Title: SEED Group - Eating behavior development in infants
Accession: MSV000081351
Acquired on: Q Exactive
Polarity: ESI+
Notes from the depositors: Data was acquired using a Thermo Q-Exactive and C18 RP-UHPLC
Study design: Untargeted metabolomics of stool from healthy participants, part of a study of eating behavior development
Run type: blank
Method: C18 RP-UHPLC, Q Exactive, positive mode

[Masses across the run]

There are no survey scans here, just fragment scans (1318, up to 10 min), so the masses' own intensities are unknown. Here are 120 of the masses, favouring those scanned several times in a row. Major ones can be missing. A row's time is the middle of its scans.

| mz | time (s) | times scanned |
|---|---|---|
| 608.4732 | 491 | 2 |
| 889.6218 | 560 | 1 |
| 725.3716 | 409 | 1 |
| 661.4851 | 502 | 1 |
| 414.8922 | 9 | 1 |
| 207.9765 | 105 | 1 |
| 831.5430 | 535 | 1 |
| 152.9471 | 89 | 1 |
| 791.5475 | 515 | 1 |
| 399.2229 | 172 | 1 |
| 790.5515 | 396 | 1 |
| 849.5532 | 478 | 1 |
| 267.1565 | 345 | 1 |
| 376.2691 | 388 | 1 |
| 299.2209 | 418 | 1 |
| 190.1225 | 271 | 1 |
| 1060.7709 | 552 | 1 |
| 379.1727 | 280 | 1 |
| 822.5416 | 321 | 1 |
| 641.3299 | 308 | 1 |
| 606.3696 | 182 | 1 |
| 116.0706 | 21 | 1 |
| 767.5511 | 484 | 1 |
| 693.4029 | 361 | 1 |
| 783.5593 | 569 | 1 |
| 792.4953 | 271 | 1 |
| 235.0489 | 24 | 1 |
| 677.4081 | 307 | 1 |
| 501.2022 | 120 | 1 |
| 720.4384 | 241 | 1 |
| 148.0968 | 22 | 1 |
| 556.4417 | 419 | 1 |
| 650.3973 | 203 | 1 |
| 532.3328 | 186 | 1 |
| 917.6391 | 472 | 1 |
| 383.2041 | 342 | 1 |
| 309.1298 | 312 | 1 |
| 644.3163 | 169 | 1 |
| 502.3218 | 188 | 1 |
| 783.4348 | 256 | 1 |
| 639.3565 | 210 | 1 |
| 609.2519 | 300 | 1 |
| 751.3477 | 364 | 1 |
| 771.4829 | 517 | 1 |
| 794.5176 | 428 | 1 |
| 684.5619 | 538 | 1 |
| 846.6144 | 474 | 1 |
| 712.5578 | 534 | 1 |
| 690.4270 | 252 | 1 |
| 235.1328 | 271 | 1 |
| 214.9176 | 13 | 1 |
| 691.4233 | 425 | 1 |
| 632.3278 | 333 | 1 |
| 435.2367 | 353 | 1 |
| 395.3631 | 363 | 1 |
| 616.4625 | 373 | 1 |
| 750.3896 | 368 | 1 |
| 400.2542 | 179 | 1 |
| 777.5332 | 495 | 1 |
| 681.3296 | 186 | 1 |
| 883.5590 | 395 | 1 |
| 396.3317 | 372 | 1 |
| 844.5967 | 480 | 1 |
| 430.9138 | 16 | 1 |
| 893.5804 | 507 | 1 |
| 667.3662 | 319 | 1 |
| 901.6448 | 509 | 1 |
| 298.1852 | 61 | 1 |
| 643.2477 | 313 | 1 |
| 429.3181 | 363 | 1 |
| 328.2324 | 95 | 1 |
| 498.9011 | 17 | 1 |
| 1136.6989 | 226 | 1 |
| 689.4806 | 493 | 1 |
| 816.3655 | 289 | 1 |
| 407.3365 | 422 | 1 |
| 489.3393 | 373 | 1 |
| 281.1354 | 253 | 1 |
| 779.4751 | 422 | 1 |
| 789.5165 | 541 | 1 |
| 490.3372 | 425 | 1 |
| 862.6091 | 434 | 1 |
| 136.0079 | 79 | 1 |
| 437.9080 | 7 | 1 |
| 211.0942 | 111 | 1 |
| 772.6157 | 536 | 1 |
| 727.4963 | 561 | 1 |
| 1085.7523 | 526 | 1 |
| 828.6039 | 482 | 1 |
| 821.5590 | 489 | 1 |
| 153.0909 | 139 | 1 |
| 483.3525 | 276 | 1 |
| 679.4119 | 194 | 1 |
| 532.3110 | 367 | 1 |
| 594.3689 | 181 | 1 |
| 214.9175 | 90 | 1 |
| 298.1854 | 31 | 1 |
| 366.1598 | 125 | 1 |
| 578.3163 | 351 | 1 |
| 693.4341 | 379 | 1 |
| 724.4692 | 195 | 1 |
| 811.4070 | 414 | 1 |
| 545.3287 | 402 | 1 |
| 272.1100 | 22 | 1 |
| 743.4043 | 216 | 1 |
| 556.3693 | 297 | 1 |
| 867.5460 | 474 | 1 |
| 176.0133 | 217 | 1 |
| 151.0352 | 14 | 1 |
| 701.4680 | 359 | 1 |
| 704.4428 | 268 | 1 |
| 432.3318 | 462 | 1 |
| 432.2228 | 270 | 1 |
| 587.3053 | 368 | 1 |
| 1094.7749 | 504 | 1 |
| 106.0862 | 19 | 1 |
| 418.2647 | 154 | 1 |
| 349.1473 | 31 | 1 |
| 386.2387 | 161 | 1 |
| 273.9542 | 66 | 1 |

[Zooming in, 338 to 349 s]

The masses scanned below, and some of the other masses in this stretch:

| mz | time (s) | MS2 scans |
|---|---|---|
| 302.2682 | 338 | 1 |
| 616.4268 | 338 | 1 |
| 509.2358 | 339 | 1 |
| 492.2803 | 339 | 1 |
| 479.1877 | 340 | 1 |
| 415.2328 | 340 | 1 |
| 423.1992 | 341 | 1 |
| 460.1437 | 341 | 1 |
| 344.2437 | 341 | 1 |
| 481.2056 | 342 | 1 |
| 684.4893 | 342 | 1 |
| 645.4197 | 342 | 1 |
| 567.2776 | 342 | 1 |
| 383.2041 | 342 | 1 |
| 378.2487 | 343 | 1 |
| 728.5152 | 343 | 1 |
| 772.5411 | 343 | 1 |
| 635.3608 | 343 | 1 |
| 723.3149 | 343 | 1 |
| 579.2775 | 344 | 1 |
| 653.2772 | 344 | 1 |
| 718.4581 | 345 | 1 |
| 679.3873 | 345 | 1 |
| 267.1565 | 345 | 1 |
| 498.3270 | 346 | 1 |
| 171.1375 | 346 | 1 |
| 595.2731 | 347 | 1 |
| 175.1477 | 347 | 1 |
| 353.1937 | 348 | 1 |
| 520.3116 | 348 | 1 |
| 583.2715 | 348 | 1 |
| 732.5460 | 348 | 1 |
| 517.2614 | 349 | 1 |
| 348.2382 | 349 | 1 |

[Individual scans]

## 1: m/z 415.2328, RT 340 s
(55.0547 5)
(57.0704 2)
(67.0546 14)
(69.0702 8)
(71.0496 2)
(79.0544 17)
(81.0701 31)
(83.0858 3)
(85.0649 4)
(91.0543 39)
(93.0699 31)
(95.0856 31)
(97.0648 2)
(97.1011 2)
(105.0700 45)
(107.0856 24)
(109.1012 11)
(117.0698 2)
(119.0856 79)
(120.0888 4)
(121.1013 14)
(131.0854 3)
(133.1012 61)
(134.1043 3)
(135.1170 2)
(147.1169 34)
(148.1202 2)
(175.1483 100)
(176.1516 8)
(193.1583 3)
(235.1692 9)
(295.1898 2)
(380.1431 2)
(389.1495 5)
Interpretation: C21H35O8+; most likely C21H34O8 as [M+H]+. No structure assigned. Estimated probability 0.87.
Annotated peaks: m/z 235.1692 C15H23O2+ loss of C6H12O6; m/z 175.1483 C13H19+; m/z 147.1169 C11H15+; m/z 121.1013 C9H13+; m/z 119.0856 C9H11+; m/z 109.1012 C8H13+; m/z 107.0856 C8H11+; m/z 105.0700 C8H9+; m/z 95.0856 C7H11+; m/z 93.0699 C7H9+; m/z 91.0543 C7H7+; m/z 85.0649 C5H9O+; m/z 81.0701 C6H9+; m/z 79.0544 C6H7+; m/z 69.0702 C5H9+; m/z 67.0546 C5H7+; m/z 55.0547 C4H7+
Candidates for C21H34O8 [M+H]+, with the chance of each: 11% CC(=O)OC(C)C=CC1=C(C)CC(OC2OC(CO)C(O)C(O)C2O)CC1(C)C (in silico); 89% something else

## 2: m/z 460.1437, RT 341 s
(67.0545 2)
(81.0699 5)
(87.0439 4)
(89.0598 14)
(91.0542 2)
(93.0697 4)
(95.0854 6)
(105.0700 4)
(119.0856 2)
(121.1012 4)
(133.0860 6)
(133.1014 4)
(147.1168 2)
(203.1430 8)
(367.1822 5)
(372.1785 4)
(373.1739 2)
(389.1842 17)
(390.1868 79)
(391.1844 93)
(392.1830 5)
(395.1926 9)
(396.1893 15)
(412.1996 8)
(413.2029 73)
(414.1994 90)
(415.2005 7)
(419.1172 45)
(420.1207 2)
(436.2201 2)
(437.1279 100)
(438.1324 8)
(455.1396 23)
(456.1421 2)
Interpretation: Low-mass fragments fit 95.0854 C7H11+, 89.0598 C4H9O2+. Formula: undetermined. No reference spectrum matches.

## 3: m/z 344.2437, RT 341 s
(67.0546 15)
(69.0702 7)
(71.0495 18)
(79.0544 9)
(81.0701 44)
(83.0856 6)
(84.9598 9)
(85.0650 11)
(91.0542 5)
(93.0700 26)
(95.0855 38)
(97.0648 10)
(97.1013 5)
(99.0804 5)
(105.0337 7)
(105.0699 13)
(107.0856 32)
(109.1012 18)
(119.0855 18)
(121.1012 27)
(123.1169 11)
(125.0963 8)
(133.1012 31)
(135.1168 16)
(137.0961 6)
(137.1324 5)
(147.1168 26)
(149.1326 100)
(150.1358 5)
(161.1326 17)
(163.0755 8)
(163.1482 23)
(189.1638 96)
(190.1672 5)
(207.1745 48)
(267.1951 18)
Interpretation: C18H34NO5+; most likely C18H30O5 as [M+NH4]+. No structure assigned. Estimated probability 0.80.
Annotated peaks: m/z 267.1951 C16H27O3+ loss of C2H7NO2; m/z 207.1745 C14H23O+ loss of C4H11NO4; m/z 189.1638 C14H21+; m/z 163.1482 C12H19+ loss of C6H15NO5; m/z 163.0755 C10H11O2+; m/z 161.1326 C12H17+; m/z 149.1326 C11H17+ loss of C7H17NO5; m/z 147.1168 C11H15+; m/z 137.1324 C10H17+; m/z 137.0961 C9H13O+; m/z 135.1168 C10H15+; m/z 125.0963 C8H13O+; m/z 123.1169 C9H15+; m/z 121.1012 C9H13+; m/z 119.0855 C9H11+; m/z 109.1012 C8H13+; m/z 107.0856 C8H11+; m/z 105.0699 C8H9+; m/z 105.0337 C7H5O+; m/z 99.0804 C6H11O+; m/z 97.1013 C7H13+; m/z 97.0648 C6H9O+; m/z 95.0855 C7H11+; m/z 93.0700 C7H9+; m/z 91.0542 C7H7+; m/z 85.0650 C5H9O+; m/z 83.0856 C6H11+; m/z 81.0701 C6H9+; m/z 79.0544 C6H7+; m/z 71.0495 C4H7O+; m/z 69.0702 C5H9+; m/z 67.0546 C5H7+

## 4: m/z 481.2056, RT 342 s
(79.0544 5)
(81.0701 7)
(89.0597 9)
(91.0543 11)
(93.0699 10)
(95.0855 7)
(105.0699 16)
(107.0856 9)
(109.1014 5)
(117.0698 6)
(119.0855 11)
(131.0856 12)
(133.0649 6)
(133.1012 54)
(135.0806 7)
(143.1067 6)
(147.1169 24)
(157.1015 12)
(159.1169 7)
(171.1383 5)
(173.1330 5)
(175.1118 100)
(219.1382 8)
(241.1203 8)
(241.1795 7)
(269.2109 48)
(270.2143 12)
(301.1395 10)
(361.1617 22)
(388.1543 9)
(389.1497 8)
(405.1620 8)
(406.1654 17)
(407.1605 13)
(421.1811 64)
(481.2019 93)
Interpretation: C22H34NaO10+; most likely C22H34O10 as [M+Na]+. No structure assigned. Estimated probability 0.77.
Annotated peaks: m/z 481.2019 C22H34NaO10+ (precursor); m/z 361.1617 C18H26NaO6+ loss of C4H8O4; m/z 269.2109 C16H29O3+; m/z 241.1795 C14H25O3+; m/z 241.1203 C14H18NaO2+; m/z 219.1382 C14H19O2+; m/z 175.1118 C12H15O+; m/z 173.1330 C13H17+; m/z 171.1383 C10H19O2+; m/z 159.1169 C12H15+; m/z 157.1015 C12H13+; m/z 147.1169 C11H15+; m/z 143.1067 C8H15O2+; m/z 135.0806 C9H11O+; m/z 133.0649 C9H9O+; m/z 131.0856 C10H11+; m/z 119.0855 C9H11+; m/z 117.0698 C9H9+; m/z 109.1014 C8H13+; m/z 107.0856 C8H11+; m/z 105.0699 C8H9+; m/z 95.0855 C7H11+; m/z 93.0699 C7H9+; m/z 91.0543 C7H7+; m/z 89.0597 C4H9O2+; m/z 81.0701 C6H9+; m/z 79.0544 C6H7+

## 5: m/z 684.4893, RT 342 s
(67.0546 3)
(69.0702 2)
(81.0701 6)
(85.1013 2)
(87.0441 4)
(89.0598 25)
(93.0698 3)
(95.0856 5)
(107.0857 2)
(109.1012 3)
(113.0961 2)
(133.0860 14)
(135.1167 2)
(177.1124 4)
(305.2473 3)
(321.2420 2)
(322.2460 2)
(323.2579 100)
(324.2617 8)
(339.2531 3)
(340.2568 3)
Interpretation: Best ion formula, uncertain: C34H70NO12+. The call may need more than this one scan. Estimated probability 0.50.
Annotated peaks: m/z 323.2579 C20H35O3+; m/z 95.0856 C7H11+; m/z 89.0598 C4H9O2+; m/z 81.0701 C6H9+

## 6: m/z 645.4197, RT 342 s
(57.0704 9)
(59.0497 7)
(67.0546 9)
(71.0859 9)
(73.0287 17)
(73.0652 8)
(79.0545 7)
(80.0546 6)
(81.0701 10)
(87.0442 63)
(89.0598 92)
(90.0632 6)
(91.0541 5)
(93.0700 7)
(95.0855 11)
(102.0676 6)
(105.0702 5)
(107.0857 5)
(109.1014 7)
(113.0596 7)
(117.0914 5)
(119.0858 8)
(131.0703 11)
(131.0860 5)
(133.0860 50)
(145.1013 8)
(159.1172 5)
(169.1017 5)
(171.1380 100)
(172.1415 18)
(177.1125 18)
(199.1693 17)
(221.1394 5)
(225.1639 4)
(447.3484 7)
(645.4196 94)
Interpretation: Low-mass fragments fit 171.1380 C10H19O2+, 169.1017 C13H13+, 145.1013 C11H13+, 131.0703 C6H11O3+, 119.0858 C9H11+, 117.0914 C6H13O2+, 113.0596 C6H9O2+, 109.1014 C8H13+, 107.0857 C8H11+, 95.0855 C7H11+, 93.0700 C7H9+, 89.0598 C4H9O2+, 87.0442 C4H7O2+, 81.0701 C6H9+, 79.0545 C6H7+, 73.0652 C4H9O+, 73.0287 C3H5O2+, 71.0859 C5H11+, 67.0546 C5H7+, 57.0704 C4H9+. Possible markers: 89.0598 (polyethylene glycol unit). Ranked ion formulas (unconfirmed): C34H61O11+, score 0.45. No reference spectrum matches.

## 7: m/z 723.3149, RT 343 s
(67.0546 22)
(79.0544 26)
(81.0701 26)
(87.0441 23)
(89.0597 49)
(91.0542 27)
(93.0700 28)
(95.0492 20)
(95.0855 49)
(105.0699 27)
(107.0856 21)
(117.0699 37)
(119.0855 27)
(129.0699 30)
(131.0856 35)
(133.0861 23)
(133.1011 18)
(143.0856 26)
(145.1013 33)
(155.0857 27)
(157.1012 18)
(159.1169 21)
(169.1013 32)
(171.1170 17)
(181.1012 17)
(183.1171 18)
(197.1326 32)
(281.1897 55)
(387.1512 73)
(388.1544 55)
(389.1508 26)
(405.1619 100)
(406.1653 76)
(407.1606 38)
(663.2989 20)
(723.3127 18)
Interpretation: Low-mass fragments fit 171.1170 C13H15+, 169.1013 C13H13+, 159.1169 C12H15+, 157.1012 C12H13+, 155.0857 C12H11+, 145.1013 C11H13+, 143.0856 C11H11+, 131.0856 C10H11+, 129.0699 C10H9+, 119.0855 C9H11+, 117.0699 C9H9+, 107.0856 C8H11+, 105.0699 C8H9+, 95.0855 C7H11+, 95.0492 C6H7O+, 93.0700 C7H9+, 91.0542 C7H7+, 89.0597 C4H9O2+, 87.0441 C4H7O2+, 81.0701 C6H9+, 79.0544 C6H7+, 67.0546 C5H7+. Possible markers: 91.0542 (benzyl or tropylium), 89.0597 (polyethylene glycol unit). Ranked ion formulas (unconfirmed): C35H51N2O12S+, score 0.14. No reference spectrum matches.

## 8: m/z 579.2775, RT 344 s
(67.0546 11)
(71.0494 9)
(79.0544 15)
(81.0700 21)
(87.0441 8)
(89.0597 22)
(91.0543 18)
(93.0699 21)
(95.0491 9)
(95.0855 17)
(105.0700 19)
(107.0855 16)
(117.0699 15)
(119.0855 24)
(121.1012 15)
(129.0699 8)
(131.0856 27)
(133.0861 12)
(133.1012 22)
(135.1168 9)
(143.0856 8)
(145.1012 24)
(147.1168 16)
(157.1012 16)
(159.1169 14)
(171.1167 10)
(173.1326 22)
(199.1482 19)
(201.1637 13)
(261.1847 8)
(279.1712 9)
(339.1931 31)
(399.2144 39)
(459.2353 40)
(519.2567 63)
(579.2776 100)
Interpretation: Best ion formula, uncertain: C28H44NaO11+. Estimated probability 0.59.
Annotated peaks: m/z 579.2776 C28H44NaO11+ (precursor); m/z 519.2567 C26H40NaO9+ loss of C2H4O2; m/z 459.2353 C24H36NaO7+ loss of C4H8O4; m/z 399.2144 C22H32NaO5+ loss of C6H12O6; m/z 339.1931 C20H28NaO3+; m/z 279.1712 C18H24NaO+; m/z 261.1847 C17H25O2+; m/z 201.1637 C15H21+; m/z 199.1482 C15H19+; m/z 173.1326 C13H17+; m/z 171.1167 C13H15+; m/z 159.1169 C12H15+; m/z 157.1012 C12H13+; m/z 147.1168 C11H15+; m/z 145.1012 C11H13+; m/z 143.0856 C11H11+; m/z 135.1168 C10H15+; m/z 131.0856 C10H11+; m/z 129.0699 C10H9+; m/z 121.1012 C9H13+; m/z 119.0855 C9H11+; m/z 117.0699 C9H9+; m/z 107.0855 C8H11+; m/z 105.0700 C8H9+; m/z 95.0855 C7H11+; m/z 95.0491 C6H7O+; m/z 93.0699 C7H9+; m/z 91.0543 C7H7+; m/z 89.0597 C4H9O2+; m/z 87.0441 C4H7O2+; m/z 81.0700 C6H9+; m/z 79.0544 C6H7+; m/z 71.0494 C4H7O+; m/z 67.0546 C5H7+

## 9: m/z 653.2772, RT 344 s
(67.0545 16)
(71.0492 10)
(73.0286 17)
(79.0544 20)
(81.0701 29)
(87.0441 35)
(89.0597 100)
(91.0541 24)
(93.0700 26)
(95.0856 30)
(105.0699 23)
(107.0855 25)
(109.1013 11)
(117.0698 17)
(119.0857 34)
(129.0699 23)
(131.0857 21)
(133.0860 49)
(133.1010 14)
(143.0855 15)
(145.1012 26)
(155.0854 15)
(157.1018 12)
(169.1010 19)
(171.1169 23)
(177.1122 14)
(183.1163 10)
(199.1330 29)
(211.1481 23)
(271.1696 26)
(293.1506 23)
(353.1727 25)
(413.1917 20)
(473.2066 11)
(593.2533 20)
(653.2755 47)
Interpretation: Low-mass fragments fit 171.1169 C13H15+, 169.1010 C13H13+, 155.0854 C12H11+, 145.1012 C11H13+, 143.0855 C11H11+, 131.0857 C10H11+, 129.0699 C10H9+, 119.0857 C9H11+, 117.0698 C9H9+, 109.1013 C8H13+, 107.0855 C8H11+, 105.0699 C8H9+, 95.0856 C7H11+, 93.0700 C7H9+, 91.0541 C7H7+, 89.0597 C4H9O2+, 87.0441 C4H7O2+, 81.0701 C6H9+, 79.0544 C6H7+, 73.0286 C3H5O2+, 71.0492 C4H7O+, 67.0545 C5H7+. Possible markers: 91.0541 (benzyl or tropylium), 89.0597 (polyethylene glycol unit). Ranked ion formulas (unconfirmed): C25H50O17P+, score 0.14; C30H46NaO14+, score 0.09. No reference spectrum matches.

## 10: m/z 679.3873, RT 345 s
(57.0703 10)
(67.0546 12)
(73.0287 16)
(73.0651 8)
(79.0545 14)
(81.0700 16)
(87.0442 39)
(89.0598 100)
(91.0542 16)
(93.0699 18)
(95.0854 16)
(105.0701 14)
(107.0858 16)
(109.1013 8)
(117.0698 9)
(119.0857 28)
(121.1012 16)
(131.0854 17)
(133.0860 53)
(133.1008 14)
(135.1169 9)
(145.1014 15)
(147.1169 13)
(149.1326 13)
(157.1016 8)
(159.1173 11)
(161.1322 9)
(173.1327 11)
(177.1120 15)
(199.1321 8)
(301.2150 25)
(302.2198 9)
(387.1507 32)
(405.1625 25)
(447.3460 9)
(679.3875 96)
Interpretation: Low-mass fragments fit 173.1327 C13H17+, 161.1322 C12H17+, 159.1173 C12H15+, 157.1016 C12H13+, 149.1326 C11H17+, 147.1169 C11H15+, 145.1014 C11H13+, 135.1169 C10H15+, 131.0854 C10H11+, 121.1012 C9H13+, 119.0857 C9H11+, 117.0698 C9H9+, 109.1013 C8H13+, 107.0858 C8H11+, 105.0701 C8H9+, 95.0854 C7H11+, 93.0699 C7H9+, 91.0542 C7H7+, 89.0598 C4H9O2+, 87.0442 C4H7O2+, 81.0700 C6H9+, 79.0545 C6H7+, 73.0651 C4H9O+, 73.0287 C3H5O2+, 67.0546 C5H7+, 57.0703 C4H9+. Possible markers: 91.0542 (benzyl or tropylium), 89.0598 (polyethylene glycol unit). Formula: undetermined. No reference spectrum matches.

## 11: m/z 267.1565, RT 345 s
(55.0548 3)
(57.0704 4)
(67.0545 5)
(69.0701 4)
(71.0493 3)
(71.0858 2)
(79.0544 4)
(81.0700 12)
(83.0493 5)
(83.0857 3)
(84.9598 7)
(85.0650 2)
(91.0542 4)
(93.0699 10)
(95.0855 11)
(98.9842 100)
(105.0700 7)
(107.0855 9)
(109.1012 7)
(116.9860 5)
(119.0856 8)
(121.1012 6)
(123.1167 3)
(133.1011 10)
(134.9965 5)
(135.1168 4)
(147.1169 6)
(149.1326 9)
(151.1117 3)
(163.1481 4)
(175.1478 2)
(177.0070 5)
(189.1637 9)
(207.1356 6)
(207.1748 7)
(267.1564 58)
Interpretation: Best ion formula, uncertain: C13H24NaO4+. Estimated probability 0.59.
Annotated peaks: m/z 267.1564 C13H24NaO4+ (precursor); m/z 207.1356 C11H20NaO2+ loss of C2H4O2; m/z 163.1481 C12H19+; m/z 149.1326 C11H17+; m/z 147.1169 C11H15+; m/z 121.1012 C9H13+; m/z 119.0856 C9H11+; m/z 109.1012 C8H13+ loss of C5H11NaO4; m/z 107.0855 C8H11+; m/z 105.0700 C8H9+; m/z 95.0855 C7H11+ loss of C6H13NaO4; m/z 93.0699 C7H9+; m/z 83.0493 C5H7O+ loss of C8H17NaO3; m/z 81.0700 C6H9+ loss of C7H15NaO4; m/z 67.0545 C5H7+; m/z 57.0704 C4H9+

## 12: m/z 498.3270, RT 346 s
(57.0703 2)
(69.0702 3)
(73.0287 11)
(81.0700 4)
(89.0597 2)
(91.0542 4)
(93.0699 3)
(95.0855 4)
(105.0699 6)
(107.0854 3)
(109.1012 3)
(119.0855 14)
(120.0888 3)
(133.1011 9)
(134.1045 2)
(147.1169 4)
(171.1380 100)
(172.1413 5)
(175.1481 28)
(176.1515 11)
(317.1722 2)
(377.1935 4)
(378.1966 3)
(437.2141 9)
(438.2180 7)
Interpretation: C23H48NO10+; most likely C23H44O10 as [M+NH4]+. No structure assigned. Estimated probability 0.99. Class: Carboxylic acids and derivatives.
Annotated peaks: m/z 175.1481 C13H19+; m/z 171.1380 C10H19O2+; m/z 119.0855 C9H11+; m/z 105.0699 C8H9+; m/z 73.0287 C3H5O2+
Candidates for C23H44O10 [M+NH4]+, with the chance of each: 18% CCCCCCCC(=O)OCCOCCOCCOCCOCCOCCOCC(=O)OC; 11% CCCCCCCC(=O)OCCOCCOCCOCCOCCOCCOCCC(=O)O; 10% CCCCC(CC)C(=O)OCCOCCOCCOCCOCCOCCOCCC(=O)O; 61% something else

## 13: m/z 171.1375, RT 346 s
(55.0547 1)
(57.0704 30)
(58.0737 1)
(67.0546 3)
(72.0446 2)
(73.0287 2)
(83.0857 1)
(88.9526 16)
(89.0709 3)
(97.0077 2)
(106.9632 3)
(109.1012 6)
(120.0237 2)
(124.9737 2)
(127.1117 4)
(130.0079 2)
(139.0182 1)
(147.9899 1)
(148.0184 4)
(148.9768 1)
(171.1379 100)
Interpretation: [M+H-H2O]+ of C10H20O3; a weak lead is 2-hydroxyethyl octanoate, CCCCCCCC(=O)OCCO or something close to it. Estimated probability 0.51.
Annotated peaks: m/z 171.1379 C10H19O2+ (precursor); m/z 127.1117 C8H15O+ loss of C2H4O; m/z 109.1012 C8H13+ loss of C2H6O2; m/z 83.0857 C6H11+ loss of C4H8O2; m/z 73.0287 C3H5O2+ loss of C7H14; m/z 67.0546 C5H7+ loss of C5H12O2; m/z 57.0704 C4H9+ loss of C6H10O2
Candidates for C10H20O3 [M+H-H2O]+, with the chance of each: 28% 2-hydroxyethyl octanoate, CCCCCCCC(=O)OCCO; 72% something else

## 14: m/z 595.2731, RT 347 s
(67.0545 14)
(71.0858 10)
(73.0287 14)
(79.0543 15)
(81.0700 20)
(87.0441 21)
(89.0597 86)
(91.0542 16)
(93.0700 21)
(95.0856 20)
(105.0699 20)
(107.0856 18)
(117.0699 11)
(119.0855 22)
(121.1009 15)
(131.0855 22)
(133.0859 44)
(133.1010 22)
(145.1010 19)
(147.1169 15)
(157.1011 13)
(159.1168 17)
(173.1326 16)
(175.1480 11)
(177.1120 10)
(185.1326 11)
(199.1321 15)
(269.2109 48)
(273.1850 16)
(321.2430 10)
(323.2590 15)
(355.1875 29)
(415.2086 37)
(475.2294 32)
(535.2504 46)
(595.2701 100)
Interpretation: Best ion formula, uncertain: C28H44NaO12+. This ion alone may not settle the call. Estimated probability 0.75.
Annotated peaks: m/z 595.2701 C28H44NaO12+ (precursor); m/z 535.2504 C26H40NaO10+ loss of C2H4O2; m/z 475.2294 C24H36NaO8+ loss of C4H8O4; m/z 415.2086 C22H32NaO6+ loss of C6H12O6; m/z 355.1875 C20H28NaO4+; m/z 323.2590 C20H35O3+; m/z 321.2430 C20H33O3+; m/z 273.1850 C18H25O2+; m/z 269.2109 C16H29O3+; m/z 199.1321 C11H19O3+; m/z 185.1326 C14H17+; m/z 175.1480 C13H19+; m/z 173.1326 C13H17+; m/z 159.1168 C12H15+; m/z 157.1011 C12H13+; m/z 147.1169 C11H15+; m/z 145.1010 C11H13+; m/z 131.0855 C10H11+; m/z 121.1009 C9H13+; m/z 119.0855 C9H11+; m/z 117.0699 C9H9+; m/z 107.0856 C8H11+; m/z 105.0699 C8H9+; m/z 95.0856 C7H11+; m/z 93.0700 C7H9+; m/z 91.0542 C7H7+; m/z 89.0597 C4H9O2+; m/z 87.0441 C4H7O2+; m/z 81.0700 C6H9+; m/z 79.0543 C6H7+; m/z 73.0287 C3H5O2+; m/z 71.0858 C5H11+; m/z 67.0545 C5H7+

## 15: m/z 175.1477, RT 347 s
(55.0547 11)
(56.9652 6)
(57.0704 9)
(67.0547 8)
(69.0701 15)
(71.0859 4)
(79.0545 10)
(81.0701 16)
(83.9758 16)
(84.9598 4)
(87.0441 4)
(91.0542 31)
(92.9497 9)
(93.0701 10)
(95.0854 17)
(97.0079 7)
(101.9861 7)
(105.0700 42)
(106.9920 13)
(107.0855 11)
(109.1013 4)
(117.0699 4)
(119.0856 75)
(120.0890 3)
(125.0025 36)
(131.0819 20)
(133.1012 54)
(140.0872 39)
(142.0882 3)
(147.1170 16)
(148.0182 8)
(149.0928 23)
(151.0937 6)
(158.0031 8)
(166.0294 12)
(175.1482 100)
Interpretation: Composition C13H19+; not identified further. Estimated probability 0.97.
Annotated peaks: m/z 175.1482 C13H19+ (precursor); m/z 147.1170 C11H15+ loss of C2H4; m/z 119.0856 C9H11+ loss of C4H8; m/z 117.0699 C9H9+ loss of C4H10; m/z 109.1013 C8H13+ loss of C5H6; m/z 107.0855 C8H11+ loss of C5H8; m/z 105.0700 C8H9+ loss of C5H10; m/z 95.0854 C7H11+ loss of C6H8; m/z 93.0701 C7H9+ loss of C6H10; m/z 91.0542 C7H7+ loss of C6H12; m/z 81.0701 C6H9+ loss of C7H10; m/z 79.0545 C6H7+ loss of C7H12; m/z 71.0859 C5H11+ loss of C8H8; m/z 69.0701 C5H9+ loss of C8H10; m/z 67.0547 C5H7+ loss of C8H12; m/z 57.0704 C4H9+ loss of C9H10; m/z 55.0547 C4H7+ loss of C9H12

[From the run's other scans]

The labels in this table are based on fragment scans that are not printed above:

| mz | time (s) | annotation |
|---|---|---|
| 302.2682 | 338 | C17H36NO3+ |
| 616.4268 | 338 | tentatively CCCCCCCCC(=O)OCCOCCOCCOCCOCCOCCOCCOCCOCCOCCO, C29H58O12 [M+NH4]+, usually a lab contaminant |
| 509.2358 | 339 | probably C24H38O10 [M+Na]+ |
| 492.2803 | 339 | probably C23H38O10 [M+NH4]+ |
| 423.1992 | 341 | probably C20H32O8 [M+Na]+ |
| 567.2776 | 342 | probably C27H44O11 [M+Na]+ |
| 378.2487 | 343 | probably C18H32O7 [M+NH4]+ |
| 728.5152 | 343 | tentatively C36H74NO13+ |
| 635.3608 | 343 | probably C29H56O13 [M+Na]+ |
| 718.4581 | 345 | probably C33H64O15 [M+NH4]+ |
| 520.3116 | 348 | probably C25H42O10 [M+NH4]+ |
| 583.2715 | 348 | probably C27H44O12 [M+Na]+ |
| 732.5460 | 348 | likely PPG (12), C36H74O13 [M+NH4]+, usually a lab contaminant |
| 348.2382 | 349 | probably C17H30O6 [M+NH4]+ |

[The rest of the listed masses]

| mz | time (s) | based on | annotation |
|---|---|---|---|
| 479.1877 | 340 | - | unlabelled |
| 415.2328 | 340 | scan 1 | probably C21H34O8 [M+H]+ |
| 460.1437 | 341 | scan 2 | unlabelled |
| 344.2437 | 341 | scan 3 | probably C18H30O5 [M+NH4]+ |
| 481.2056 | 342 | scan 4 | probably C22H34O10 [M+Na]+ |
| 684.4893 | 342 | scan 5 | tentatively C34H70NO12+ |
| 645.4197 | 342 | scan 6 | unlabelled |
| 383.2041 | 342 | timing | probably [M+Na]+ of the molecule that gives 378.2487 (C18H32O7) |
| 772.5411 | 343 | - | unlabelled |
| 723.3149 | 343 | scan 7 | unlabelled |
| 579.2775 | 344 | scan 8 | tentatively C28H44NaO11+ |
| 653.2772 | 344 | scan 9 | unlabelled |
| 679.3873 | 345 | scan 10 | unlabelled |
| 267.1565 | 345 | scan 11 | tentatively C13H24NaO4+ |
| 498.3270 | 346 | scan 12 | probably C23H44O10 [M+NH4]+ |
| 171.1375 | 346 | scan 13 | tentatively 2-hydroxyethyl octanoate or an isomer, C10H20O3 [M+H-H2O]+ |
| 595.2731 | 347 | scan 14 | tentatively C28H44NaO12+ |
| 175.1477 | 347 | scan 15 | C13H19+ |
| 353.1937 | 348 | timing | probably [M+Na]+ of the molecule that gives 348.2382 (C17H30O6) |
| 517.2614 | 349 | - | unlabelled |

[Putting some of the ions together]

- At 343 s, 2 masses probably come from one molecule, C18H32O7: 378.2487 [M+NH4]+ and 383.2041 [M+Na]+.
- At 349 s, 2 masses probably come from one molecule, C17H30O6: 348.2382 [M+NH4]+ and 353.1937 [M+Na]+.